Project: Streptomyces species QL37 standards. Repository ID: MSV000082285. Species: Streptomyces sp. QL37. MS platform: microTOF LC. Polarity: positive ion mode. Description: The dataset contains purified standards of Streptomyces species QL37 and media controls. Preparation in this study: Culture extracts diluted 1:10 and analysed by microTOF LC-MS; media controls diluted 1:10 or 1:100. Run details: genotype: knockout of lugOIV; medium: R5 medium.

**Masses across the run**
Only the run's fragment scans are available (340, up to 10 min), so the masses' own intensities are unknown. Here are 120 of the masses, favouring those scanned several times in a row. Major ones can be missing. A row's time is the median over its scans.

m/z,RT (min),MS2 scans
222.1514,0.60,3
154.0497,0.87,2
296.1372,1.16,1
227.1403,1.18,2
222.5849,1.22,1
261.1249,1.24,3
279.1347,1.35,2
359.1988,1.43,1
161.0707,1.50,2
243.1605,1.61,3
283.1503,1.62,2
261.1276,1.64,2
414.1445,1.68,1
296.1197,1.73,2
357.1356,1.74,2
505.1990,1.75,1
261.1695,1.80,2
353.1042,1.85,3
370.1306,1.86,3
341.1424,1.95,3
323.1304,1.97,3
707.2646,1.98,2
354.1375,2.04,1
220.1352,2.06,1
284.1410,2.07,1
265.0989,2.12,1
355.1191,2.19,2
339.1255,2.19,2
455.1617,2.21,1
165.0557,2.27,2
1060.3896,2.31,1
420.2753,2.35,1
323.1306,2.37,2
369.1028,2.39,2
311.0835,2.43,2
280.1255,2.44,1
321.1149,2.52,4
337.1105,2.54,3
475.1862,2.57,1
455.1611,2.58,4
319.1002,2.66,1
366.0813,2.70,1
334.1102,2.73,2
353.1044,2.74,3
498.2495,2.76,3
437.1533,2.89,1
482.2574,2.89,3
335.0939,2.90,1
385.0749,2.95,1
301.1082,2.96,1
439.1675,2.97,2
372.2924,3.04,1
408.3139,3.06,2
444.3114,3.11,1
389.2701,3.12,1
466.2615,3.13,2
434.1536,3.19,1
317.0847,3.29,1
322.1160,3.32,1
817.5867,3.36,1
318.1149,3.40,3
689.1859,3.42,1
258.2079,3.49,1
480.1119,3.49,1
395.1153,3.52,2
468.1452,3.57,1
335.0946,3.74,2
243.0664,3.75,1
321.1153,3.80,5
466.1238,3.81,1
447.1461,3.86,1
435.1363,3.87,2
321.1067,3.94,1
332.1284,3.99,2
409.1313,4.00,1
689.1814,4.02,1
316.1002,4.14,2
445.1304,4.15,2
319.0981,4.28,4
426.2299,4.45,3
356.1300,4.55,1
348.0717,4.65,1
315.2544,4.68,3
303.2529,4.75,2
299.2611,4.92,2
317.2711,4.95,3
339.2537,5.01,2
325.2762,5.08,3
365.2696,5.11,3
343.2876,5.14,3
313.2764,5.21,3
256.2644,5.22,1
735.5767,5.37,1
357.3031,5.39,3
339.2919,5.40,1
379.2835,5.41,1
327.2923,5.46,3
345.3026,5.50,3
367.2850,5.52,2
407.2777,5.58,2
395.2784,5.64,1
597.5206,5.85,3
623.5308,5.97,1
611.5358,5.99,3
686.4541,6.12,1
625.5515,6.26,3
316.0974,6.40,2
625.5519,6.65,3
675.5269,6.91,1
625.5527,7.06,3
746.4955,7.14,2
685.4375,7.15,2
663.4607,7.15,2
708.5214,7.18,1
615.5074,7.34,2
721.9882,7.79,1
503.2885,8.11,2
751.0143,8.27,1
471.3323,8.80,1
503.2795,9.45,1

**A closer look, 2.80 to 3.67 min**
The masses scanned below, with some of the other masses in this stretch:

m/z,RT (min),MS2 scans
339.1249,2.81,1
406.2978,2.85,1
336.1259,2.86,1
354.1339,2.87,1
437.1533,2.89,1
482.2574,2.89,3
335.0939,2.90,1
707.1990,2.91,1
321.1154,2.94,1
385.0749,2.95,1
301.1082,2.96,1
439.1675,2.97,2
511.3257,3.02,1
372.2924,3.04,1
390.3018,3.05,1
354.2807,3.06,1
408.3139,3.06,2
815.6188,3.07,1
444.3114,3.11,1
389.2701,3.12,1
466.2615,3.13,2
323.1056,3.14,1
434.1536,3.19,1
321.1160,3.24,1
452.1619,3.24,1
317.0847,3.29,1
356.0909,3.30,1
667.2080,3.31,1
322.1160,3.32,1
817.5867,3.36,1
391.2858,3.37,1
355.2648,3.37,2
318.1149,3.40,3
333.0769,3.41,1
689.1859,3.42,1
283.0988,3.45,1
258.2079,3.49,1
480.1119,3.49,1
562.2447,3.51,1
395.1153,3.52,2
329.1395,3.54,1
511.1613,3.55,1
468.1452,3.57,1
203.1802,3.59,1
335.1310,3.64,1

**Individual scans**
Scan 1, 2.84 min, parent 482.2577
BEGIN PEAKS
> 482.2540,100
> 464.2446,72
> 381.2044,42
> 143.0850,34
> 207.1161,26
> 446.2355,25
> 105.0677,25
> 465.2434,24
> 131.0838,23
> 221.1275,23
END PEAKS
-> Tentative composition C28H36NO6+. Confidence 0.75.
Assigned peaks:
- 482.2540 C28H36NO6+ (precursor)
- 464.2446 C28H34NO5+
- 446.2355 C28H32NO4+
- 381.2044 C24H29O4+
- 207.1161 C16H15+
- 143.0850 C11H11+
- 131.0838 C10H11+

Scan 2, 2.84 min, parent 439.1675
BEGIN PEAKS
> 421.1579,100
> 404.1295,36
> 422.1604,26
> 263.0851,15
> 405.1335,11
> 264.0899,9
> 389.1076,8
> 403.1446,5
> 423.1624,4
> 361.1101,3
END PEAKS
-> Ranked ion formulas (unconfirmed): C27H23N2O4+, score 0.42. Precursor loses H2O to 421.1579, H2O + NH3 to 404.1295.

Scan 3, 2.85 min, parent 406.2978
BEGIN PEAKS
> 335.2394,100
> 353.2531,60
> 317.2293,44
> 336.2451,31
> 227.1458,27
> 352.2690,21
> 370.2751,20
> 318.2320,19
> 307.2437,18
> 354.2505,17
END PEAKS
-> Ion C24H40NO4+, likely [M+H]+ of C24H39NO4; structure open. Confidence 0.83. Class: Steroids and steroid derivatives.
Assigned peaks:
- 370.2751 C24H36NO2+
- 335.2394 C24H31O+
- 317.2293 C24H29+
- 307.2437 C23H31+
Ranked candidates for C24H39NO4 [M+H]+:
- CC(CCC(N)=O)C1CCC2C3C(=O)CC4CC(O)CCC4(C)C3CC(O)C12C (in silico), p=0.15
- something else, p=0.85

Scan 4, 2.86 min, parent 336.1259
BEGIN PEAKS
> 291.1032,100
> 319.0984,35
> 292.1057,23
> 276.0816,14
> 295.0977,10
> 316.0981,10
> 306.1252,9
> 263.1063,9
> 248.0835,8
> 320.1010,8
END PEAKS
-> Precursor loses NH3 to 319.0984, CH3NO to 291.1032.

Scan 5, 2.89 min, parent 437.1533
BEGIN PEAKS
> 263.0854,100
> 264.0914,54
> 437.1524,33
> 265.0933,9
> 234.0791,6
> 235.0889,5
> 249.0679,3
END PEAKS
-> Ranked ion formulas (unconfirmed): C19H25N4O6S+, score 0.09.

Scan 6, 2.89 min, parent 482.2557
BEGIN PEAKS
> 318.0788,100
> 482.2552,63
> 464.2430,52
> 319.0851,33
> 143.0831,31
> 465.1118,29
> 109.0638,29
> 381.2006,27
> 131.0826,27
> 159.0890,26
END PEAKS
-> Tentative composition C28H36NO6+. A better scan would help confirm this. Much of the strong signal is not assigned to this ion.

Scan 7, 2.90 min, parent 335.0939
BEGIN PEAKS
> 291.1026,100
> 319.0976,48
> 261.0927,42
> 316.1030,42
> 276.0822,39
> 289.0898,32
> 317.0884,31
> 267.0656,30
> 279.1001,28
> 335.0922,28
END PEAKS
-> The ion is C20H15O5+.

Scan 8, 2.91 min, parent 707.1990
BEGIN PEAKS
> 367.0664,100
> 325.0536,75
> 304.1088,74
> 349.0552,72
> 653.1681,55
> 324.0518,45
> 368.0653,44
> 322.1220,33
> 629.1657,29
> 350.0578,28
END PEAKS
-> Tentatively Thioangucycline C, COc1cccc2c1C(=O)c1c(Sc3cc4c(c5c3C(O)c3c(OC)cccc3C5O)C(=O)CC(C)(O)C4)cc3c(c1C2=O)C(=O)CC(C)(O)C3 (C40H34O10S, [M+H]+). Confidence 0.56.
Assigned peaks:
- 653.1681 C40H29O7S+
- 629.1657 C38H29O7S+
Ranked candidates for C40H34O10S [M+H]+:
- Thioangucycline C, COc1cccc2c1C(=O)c1c(Sc3cc4c(c5c3C(O)c3c(OC)cccc3C5O)C(=O)CC(C)(O)C4)cc3c(c1C2=O)C(=O)CC(C)(O)C3, p=0.56
- something else, p=0.44

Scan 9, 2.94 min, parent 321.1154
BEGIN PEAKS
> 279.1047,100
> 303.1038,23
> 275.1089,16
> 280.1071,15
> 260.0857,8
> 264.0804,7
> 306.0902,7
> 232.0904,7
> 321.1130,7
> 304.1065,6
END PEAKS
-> Tentative composition C20H17O4+. Confidence 0.77.
Assigned peaks:
- 321.1130 C20H17O4+ (precursor)
- 303.1038 C20H15O3+
- 279.1047 C18H15O3+
- 275.1089 C19H15O2+

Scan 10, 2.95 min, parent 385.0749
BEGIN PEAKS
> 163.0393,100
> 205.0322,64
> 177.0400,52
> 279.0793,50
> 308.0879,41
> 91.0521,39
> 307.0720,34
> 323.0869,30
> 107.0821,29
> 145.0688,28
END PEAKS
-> Not annotated.

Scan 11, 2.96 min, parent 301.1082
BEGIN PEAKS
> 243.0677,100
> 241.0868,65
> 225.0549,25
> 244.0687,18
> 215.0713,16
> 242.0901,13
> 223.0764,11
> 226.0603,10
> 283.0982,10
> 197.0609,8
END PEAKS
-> Ion C17H17O5+, likely [M+H]+ of C17H16O5; structure open. Confidence 0.95.
Assigned peaks:
- 283.0982 C17H15O4+
- 243.0677 C14H11O4+
- 241.0868 C15H13O3+
- 225.0549 C14H9O3+
- 223.0764 C15H11O2+
- 215.0713 C13H11O3+
- 197.0609 C13H9O2+
Ranked candidates for C17H16O5 [M+H]+:
- 4-epi-julichrome Q10, CC(=O)C1c2cc3cccc(O)c3c(O)c2C(=O)CC1(C)O, p=0.21
- CC(=O)CC1(O)CC(=O)c2c(cc3cccc(O)c3c2O)C1 (in silico), p=0.07
- something else, p=0.72

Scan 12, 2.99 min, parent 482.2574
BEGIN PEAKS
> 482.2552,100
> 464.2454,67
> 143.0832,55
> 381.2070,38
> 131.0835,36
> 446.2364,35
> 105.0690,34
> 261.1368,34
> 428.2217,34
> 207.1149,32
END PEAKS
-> Tentative composition C28H36NO6+. Confidence 0.75.
Assigned peaks:
- 482.2552 C28H36NO6+ (precursor)
- 464.2454 C28H34NO5+
- 446.2364 C28H32NO4+
- 428.2217 C28H30NO3+
- 381.2070 C24H29O4+
- 207.1149 C16H15+
- 105.0690 C8H9+

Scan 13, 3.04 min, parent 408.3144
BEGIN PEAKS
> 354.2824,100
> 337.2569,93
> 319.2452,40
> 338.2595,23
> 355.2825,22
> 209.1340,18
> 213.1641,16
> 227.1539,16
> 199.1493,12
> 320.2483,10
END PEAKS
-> Ion C24H42NO4+, likely [M+H]+ of C24H41NO4; structure open. Confidence 0.88. Class: Steroids and steroid derivatives.
Assigned peaks:
- 355.2825 C21H39O4+
- 354.2824 C24H36NO+
- 319.2452 C24H31+
- 213.1641 C16H21+
- 209.1340 C16H17+
- 199.1493 C15H19+
Ranked candidates for C24H41NO4 [M+H]+:
- CC(CCC(N)=O)C1CCC2C3C(O)CC4CC(O)CCC4(C)C3CC(O)C12C, p=0.45
- CC(CCC(=O)O)C1CCC2C3C(O)CC4CC(N)CCC4(C)C3CC(O)C12C, p=0.05
- something else, p=0.50

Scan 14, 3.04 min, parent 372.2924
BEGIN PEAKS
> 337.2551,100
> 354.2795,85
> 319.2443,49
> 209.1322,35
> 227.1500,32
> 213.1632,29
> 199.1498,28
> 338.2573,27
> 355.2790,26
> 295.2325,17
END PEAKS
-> Comes out with scan 13, and the two masses fit one molecule, C24H41NO4, as [M+H]+ there and [M+H-2H2O]+ here. So this ion is probably C24H38NO2+.
Assigned peaks:
- 354.2795 C24H36NO+
- 337.2551 C24H33O+
- 319.2443 C24H31+
- 213.1632 C16H21+
- 199.1498 C15H19+

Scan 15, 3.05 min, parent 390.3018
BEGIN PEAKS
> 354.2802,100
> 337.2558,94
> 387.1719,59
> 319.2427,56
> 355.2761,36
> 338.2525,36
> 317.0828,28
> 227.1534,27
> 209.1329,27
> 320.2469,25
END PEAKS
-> Appears at about the same time as scan 13, and together they fit one molecule, C24H41NO4, as [M+H]+ there and [M+H-H2O]+ here. So this ion is probably C24H40NO3+.
Assigned peaks:
- 354.2802 C24H36NO+
- 337.2558 C24H33O+
- 319.2427 C24H31+
- 209.1329 C16H17+

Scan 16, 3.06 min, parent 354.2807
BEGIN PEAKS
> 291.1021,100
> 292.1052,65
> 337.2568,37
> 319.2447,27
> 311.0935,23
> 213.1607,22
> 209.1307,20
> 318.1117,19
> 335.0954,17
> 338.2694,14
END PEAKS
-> Tentative composition C24H36NO+. Another ion of the same compound would help confirm this. Much of the strong signal is not assigned to this ion.

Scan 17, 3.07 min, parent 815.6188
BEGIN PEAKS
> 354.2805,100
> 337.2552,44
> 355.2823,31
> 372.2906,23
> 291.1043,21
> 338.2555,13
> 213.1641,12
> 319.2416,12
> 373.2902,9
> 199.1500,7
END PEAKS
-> Appears at about the same time as scan 13, and together they fit one molecule, C24H41NO4, as [M+H]+ there and [2M+H]+ here. The ion is then C48H83N2O8+.
Assigned peaks:
- 373.2902 C28H37+
- 372.2906 C24H38NO2+
- 354.2805 C24H36NO+
- 213.1641 C16H21+
- 199.1500 C15H19+

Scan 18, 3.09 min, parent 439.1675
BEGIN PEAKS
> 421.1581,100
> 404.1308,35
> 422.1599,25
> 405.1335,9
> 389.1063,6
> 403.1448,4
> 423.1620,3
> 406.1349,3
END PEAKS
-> Ranked ion formulas (unconfirmed): C27H23N2O4+, score 0.26; C21H29Cl2N4O2+, score 0.09; C19H27N4O6S+, score 0.09. Precursor loses H2O to 421.1581, H2O + NH3 to 404.1308.

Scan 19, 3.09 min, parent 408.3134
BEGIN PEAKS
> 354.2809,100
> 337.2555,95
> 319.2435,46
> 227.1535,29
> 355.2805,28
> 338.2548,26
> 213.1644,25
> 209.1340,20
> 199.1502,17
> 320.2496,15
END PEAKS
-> [M+H]+ of C24H41NO4; a weak lead is CC(CCC(N)=O)C1CCC2C3C(O)CC4CC(O)CCC4(C)C3CC(O)C12C or something close to it. Confidence 0.52.
Assigned peaks:
- 355.2805 C21H39O4+
- 354.2809 C24H36NO+
- 337.2555 C24H33O+
- 319.2435 C24H31+
- 213.1644 C16H21+
- 209.1340 C16H17+
- 199.1502 C15H19+
Ranked candidates for C24H41NO4 [M+H]+:
- CC(CCC(N)=O)C1CCC2C3C(O)CC4CC(O)CCC4(C)C3CC(O)C12C, p=0.41
- CC(CCC(=O)O)C1CCC2C3C(O)CC4CC(N)CCC4(C)C3CC(O)C12C, p=0.07
- something else, p=0.52

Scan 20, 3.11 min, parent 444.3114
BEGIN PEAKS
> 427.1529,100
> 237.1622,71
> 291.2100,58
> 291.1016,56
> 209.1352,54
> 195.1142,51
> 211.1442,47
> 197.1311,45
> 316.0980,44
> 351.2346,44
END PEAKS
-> Unknown.

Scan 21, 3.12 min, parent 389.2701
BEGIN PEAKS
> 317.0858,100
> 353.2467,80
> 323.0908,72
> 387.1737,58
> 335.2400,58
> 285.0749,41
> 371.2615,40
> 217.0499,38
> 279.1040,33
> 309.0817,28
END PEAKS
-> Tentative composition C24H37O4+. Much of the strong signal is not assigned to this ion.

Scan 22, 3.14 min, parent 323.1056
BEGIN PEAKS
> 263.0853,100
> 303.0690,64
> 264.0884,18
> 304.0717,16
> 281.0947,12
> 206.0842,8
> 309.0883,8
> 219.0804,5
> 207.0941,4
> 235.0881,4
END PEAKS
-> Precursor loses C2H2O to 281.0947, C2H4O2 to 263.0853.

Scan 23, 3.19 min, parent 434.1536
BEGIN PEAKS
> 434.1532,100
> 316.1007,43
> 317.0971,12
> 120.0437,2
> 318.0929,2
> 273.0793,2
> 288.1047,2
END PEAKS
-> Unassigned.

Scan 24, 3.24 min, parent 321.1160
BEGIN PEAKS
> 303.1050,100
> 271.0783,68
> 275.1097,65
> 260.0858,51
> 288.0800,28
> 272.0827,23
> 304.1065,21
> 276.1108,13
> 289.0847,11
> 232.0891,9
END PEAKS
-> Ion C20H17O4+, likely [M+H]+ of C20H16O4; structure open. Confidence 0.77.
Assigned peaks:
- 303.1050 C20H15O3+
- 275.1097 C19H15O2+
- 271.0783 C19H11O2+

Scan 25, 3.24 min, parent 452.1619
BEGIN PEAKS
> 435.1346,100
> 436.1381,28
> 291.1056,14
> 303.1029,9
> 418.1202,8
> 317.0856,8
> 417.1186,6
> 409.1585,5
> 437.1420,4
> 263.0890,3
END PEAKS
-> Ranked ion formulas (unconfirmed): C27H22N3O4+, score 0.57. Assuming C27H22N3O4+: assigned ions: 435.1346 C27H19N2O4+, 418.1202 C26H16N3O3+, 417.1186 C27H17N2O3+, 409.1585 C26H21N2O3+, 303.1029 C20H15O3+. Precursor loses NH3 to 435.1346.

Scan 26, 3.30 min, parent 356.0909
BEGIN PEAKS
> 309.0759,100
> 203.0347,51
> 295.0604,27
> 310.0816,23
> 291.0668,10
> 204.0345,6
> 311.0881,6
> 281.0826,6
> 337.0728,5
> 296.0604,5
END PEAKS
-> Tentative composition C19H15O7+. The selected precursor is its M+1 isotope peak. Confidence 0.51.

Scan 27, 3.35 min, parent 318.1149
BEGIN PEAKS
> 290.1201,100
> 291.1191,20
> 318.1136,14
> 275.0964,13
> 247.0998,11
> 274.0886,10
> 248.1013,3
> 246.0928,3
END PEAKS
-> Ion C20H16NO3+, likely [M+H]+ of C20H15NO3; structure open. A better scan would help confirm this. Confidence 0.72.
Assigned peaks:
- 318.1136 C20H16NO3+ (precursor)
- 290.1201 C19H16NO2+
- 274.0886 C18H12NO2+

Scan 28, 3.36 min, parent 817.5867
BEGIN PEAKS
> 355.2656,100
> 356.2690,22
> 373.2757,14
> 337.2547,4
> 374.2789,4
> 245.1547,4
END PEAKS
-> The ion is C48H81O10+. Confidence 1.00. Class: Steroids and steroid derivatives.
Assigned peaks:
- 373.2757 C24H37O3+
- 355.2656 C24H35O2+

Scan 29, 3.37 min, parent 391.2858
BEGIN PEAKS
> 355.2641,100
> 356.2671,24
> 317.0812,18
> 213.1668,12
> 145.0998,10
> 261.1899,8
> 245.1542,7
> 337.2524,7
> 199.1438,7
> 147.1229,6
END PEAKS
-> The ion is C24H39O4+. A better scan would help confirm this. Confidence 0.96.
Assigned peaks:
- 355.2641 C24H35O2+
- 337.2524 C24H33O+
- 245.1542 C16H21O2+
- 145.0998 C11H13+

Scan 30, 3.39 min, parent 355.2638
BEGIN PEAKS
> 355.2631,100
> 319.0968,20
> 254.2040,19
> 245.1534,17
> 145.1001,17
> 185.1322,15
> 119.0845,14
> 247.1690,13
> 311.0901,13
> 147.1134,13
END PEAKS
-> Tentative composition C24H35O2+.

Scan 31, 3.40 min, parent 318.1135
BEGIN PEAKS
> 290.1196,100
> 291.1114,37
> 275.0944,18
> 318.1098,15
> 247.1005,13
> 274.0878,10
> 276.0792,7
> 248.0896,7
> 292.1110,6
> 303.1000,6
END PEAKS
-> Tentative composition C20H16NO3+. Confidence 0.53.
Assigned peaks:
- 318.1098 C20H16NO3+ (precursor)
- 290.1196 C19H16NO2+
- 274.0878 C18H12NO2+

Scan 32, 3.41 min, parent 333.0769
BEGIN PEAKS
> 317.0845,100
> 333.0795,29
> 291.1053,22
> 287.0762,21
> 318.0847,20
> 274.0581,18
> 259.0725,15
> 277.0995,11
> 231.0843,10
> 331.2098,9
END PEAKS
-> Tentative composition C20H13O5+. A better scan would help confirm this. Much of the strong signal is not assigned to this ion.

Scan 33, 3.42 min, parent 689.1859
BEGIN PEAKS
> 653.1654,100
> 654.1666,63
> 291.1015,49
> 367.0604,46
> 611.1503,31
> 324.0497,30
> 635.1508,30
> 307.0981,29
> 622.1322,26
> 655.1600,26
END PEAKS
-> Precursor loses 2 H2O to 653.1654, 3 H2O to 635.1508.

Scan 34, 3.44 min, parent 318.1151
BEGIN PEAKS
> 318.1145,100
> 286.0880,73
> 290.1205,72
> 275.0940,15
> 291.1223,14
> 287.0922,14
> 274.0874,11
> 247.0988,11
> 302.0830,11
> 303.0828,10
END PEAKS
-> Ion C20H16NO3+, likely [M+H]+ of C20H15NO3; structure open. Confidence 0.78.
Assigned peaks:
- 318.1145 C20H16NO3+ (precursor)
- 302.0830 C19H12NO3+
- 290.1205 C19H16NO2+
- 286.0880 C19H12NO2+
- 274.0874 C18H12NO2+

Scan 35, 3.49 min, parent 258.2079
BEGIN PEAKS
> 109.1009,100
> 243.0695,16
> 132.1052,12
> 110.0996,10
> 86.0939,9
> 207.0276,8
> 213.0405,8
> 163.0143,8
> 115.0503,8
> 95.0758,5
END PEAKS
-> Tentative composition C14H28NO3+. Confidence 0.60.
Assigned peaks:
- 109.1009 C8H13+

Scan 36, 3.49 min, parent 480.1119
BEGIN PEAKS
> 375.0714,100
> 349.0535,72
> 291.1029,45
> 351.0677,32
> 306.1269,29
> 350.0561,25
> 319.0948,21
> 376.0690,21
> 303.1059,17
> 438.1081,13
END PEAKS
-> Ranked ion formulas (unconfirmed): C25H22NO7S+, score 0.13. Precursor loses C5H7NO3 to 351.0677.

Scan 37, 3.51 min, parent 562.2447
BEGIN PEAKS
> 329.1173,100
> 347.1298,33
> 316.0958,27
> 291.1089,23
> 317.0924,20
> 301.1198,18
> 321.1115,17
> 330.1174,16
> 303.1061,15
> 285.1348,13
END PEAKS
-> Ranked ion formulas (unconfirmed): C30H37NNaO8+, score 0.09.

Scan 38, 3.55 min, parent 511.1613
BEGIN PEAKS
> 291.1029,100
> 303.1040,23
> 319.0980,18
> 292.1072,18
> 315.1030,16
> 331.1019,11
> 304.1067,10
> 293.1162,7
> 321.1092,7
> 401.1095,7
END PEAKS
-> Tentative composition C27H27O10+. Confidence 0.53.
Assigned peaks:
- 331.1019 C14H19O9+
- 321.1092 C20H17O4+
- 319.0980 C20H15O4+
- 315.1030 C21H15O3+
- 293.1162 C19H17O3+
- 291.1029 C19H15O3+

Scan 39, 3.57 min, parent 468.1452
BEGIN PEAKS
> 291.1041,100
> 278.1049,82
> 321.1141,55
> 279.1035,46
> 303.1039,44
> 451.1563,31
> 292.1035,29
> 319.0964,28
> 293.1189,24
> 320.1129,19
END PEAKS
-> Ranked ion formulas (unconfirmed): C20H26N3O8S+, score 0.10.

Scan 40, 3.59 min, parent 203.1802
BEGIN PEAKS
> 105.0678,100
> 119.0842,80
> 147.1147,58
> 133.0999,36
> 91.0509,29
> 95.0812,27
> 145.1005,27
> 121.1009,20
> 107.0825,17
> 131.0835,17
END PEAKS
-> The ion is C15H23+. A better scan would help confirm this. Much of the strong signal is not assigned to this ion.

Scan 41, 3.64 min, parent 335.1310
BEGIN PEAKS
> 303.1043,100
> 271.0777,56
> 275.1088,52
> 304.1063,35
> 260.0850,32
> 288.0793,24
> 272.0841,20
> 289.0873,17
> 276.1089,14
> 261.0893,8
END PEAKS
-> Ion C21H19O4+, likely [M+H]+ of C21H18O4; structure open. Confidence 0.78.
Assigned peaks:
- 303.1043 C20H15O3+
- 289.0873 C19H13O3+
- 275.1088 C19H15O2+
- 271.0777 C19H11O2+

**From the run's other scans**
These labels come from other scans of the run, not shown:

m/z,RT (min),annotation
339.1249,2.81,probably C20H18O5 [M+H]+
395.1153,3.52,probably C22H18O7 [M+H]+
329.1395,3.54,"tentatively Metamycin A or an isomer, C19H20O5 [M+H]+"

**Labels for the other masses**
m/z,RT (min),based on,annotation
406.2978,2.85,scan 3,probably C24H39NO4 [M+H]+
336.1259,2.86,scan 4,unassigned
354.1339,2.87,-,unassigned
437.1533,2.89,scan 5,unassigned
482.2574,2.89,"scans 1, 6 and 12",tentatively C28H36NO6+
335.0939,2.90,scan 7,probably C20H15O5+
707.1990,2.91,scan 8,"tentatively Thioangucycline C, C40H34O10S [M+H]+"
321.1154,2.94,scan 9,tentatively C20H17O4+
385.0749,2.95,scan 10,unassigned
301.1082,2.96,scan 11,probably C17H16O5 [M+H]+
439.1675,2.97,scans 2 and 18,unassigned
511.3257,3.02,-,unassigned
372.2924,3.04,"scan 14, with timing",probably [M+H-2H2O]+ of the molecule that gives 408.3139 (C24H41NO4)
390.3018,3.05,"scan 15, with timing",probably [M+H-H2O]+ of the molecule that gives 408.3139 (C24H41NO4)
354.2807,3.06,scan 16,tentatively C24H36NO+ (the spectrum may be mixed)
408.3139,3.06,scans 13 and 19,"tentatively CC(CCC(N)=O)C1CCC2C3C(O)CC4CC(O)CCC4(C)C3CC(O)C12C or an isomer, C24H41NO4 [M+H]+"
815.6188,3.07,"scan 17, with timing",probably [2M+H]+ of the molecule that gives 408.3139 (C24H41NO4)
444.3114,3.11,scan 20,unassigned
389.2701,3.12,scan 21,tentatively C24H37O4+ (the spectrum may be mixed)
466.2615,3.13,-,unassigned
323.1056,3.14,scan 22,unassigned
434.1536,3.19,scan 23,unassigned
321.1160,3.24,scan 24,probably C20H16O4 [M+H]+
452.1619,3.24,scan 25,unassigned
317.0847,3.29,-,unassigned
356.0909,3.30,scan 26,perhaps an isotope peak of C19H15O7+
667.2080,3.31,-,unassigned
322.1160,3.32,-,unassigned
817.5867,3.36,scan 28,C48H81O10+
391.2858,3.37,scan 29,probably C24H39O4+
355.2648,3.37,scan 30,tentatively C24H35O2+
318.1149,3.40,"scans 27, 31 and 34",probably C20H15NO3 [M+H]+
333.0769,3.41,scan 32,tentatively C20H13O5+ (the spectrum may be mixed)
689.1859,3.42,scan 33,unassigned
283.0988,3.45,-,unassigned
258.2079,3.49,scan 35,tentatively C14H28NO3+
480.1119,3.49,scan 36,unassigned
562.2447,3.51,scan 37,unassigned
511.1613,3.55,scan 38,tentatively C27H27O10+
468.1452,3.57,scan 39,unassigned
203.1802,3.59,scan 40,probably C15H23+ (the spectrum may be mixed)
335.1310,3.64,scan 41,probably C21H18O4 [M+H]+

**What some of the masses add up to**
- At 3.06 min, 4 masses probably come from one molecule, tentatively CC(CCC(N)=O)C1CCC2C3C(O)CC4CC(O)CCC4(C)C3CC(O)C12C or an isomer (C24H41NO4): 408.3139 [M+H]+, 390.3018 [M+H-H2O]+, 372.2924 [M+H-2H2O]+ and 815.6188 [2M+H]+.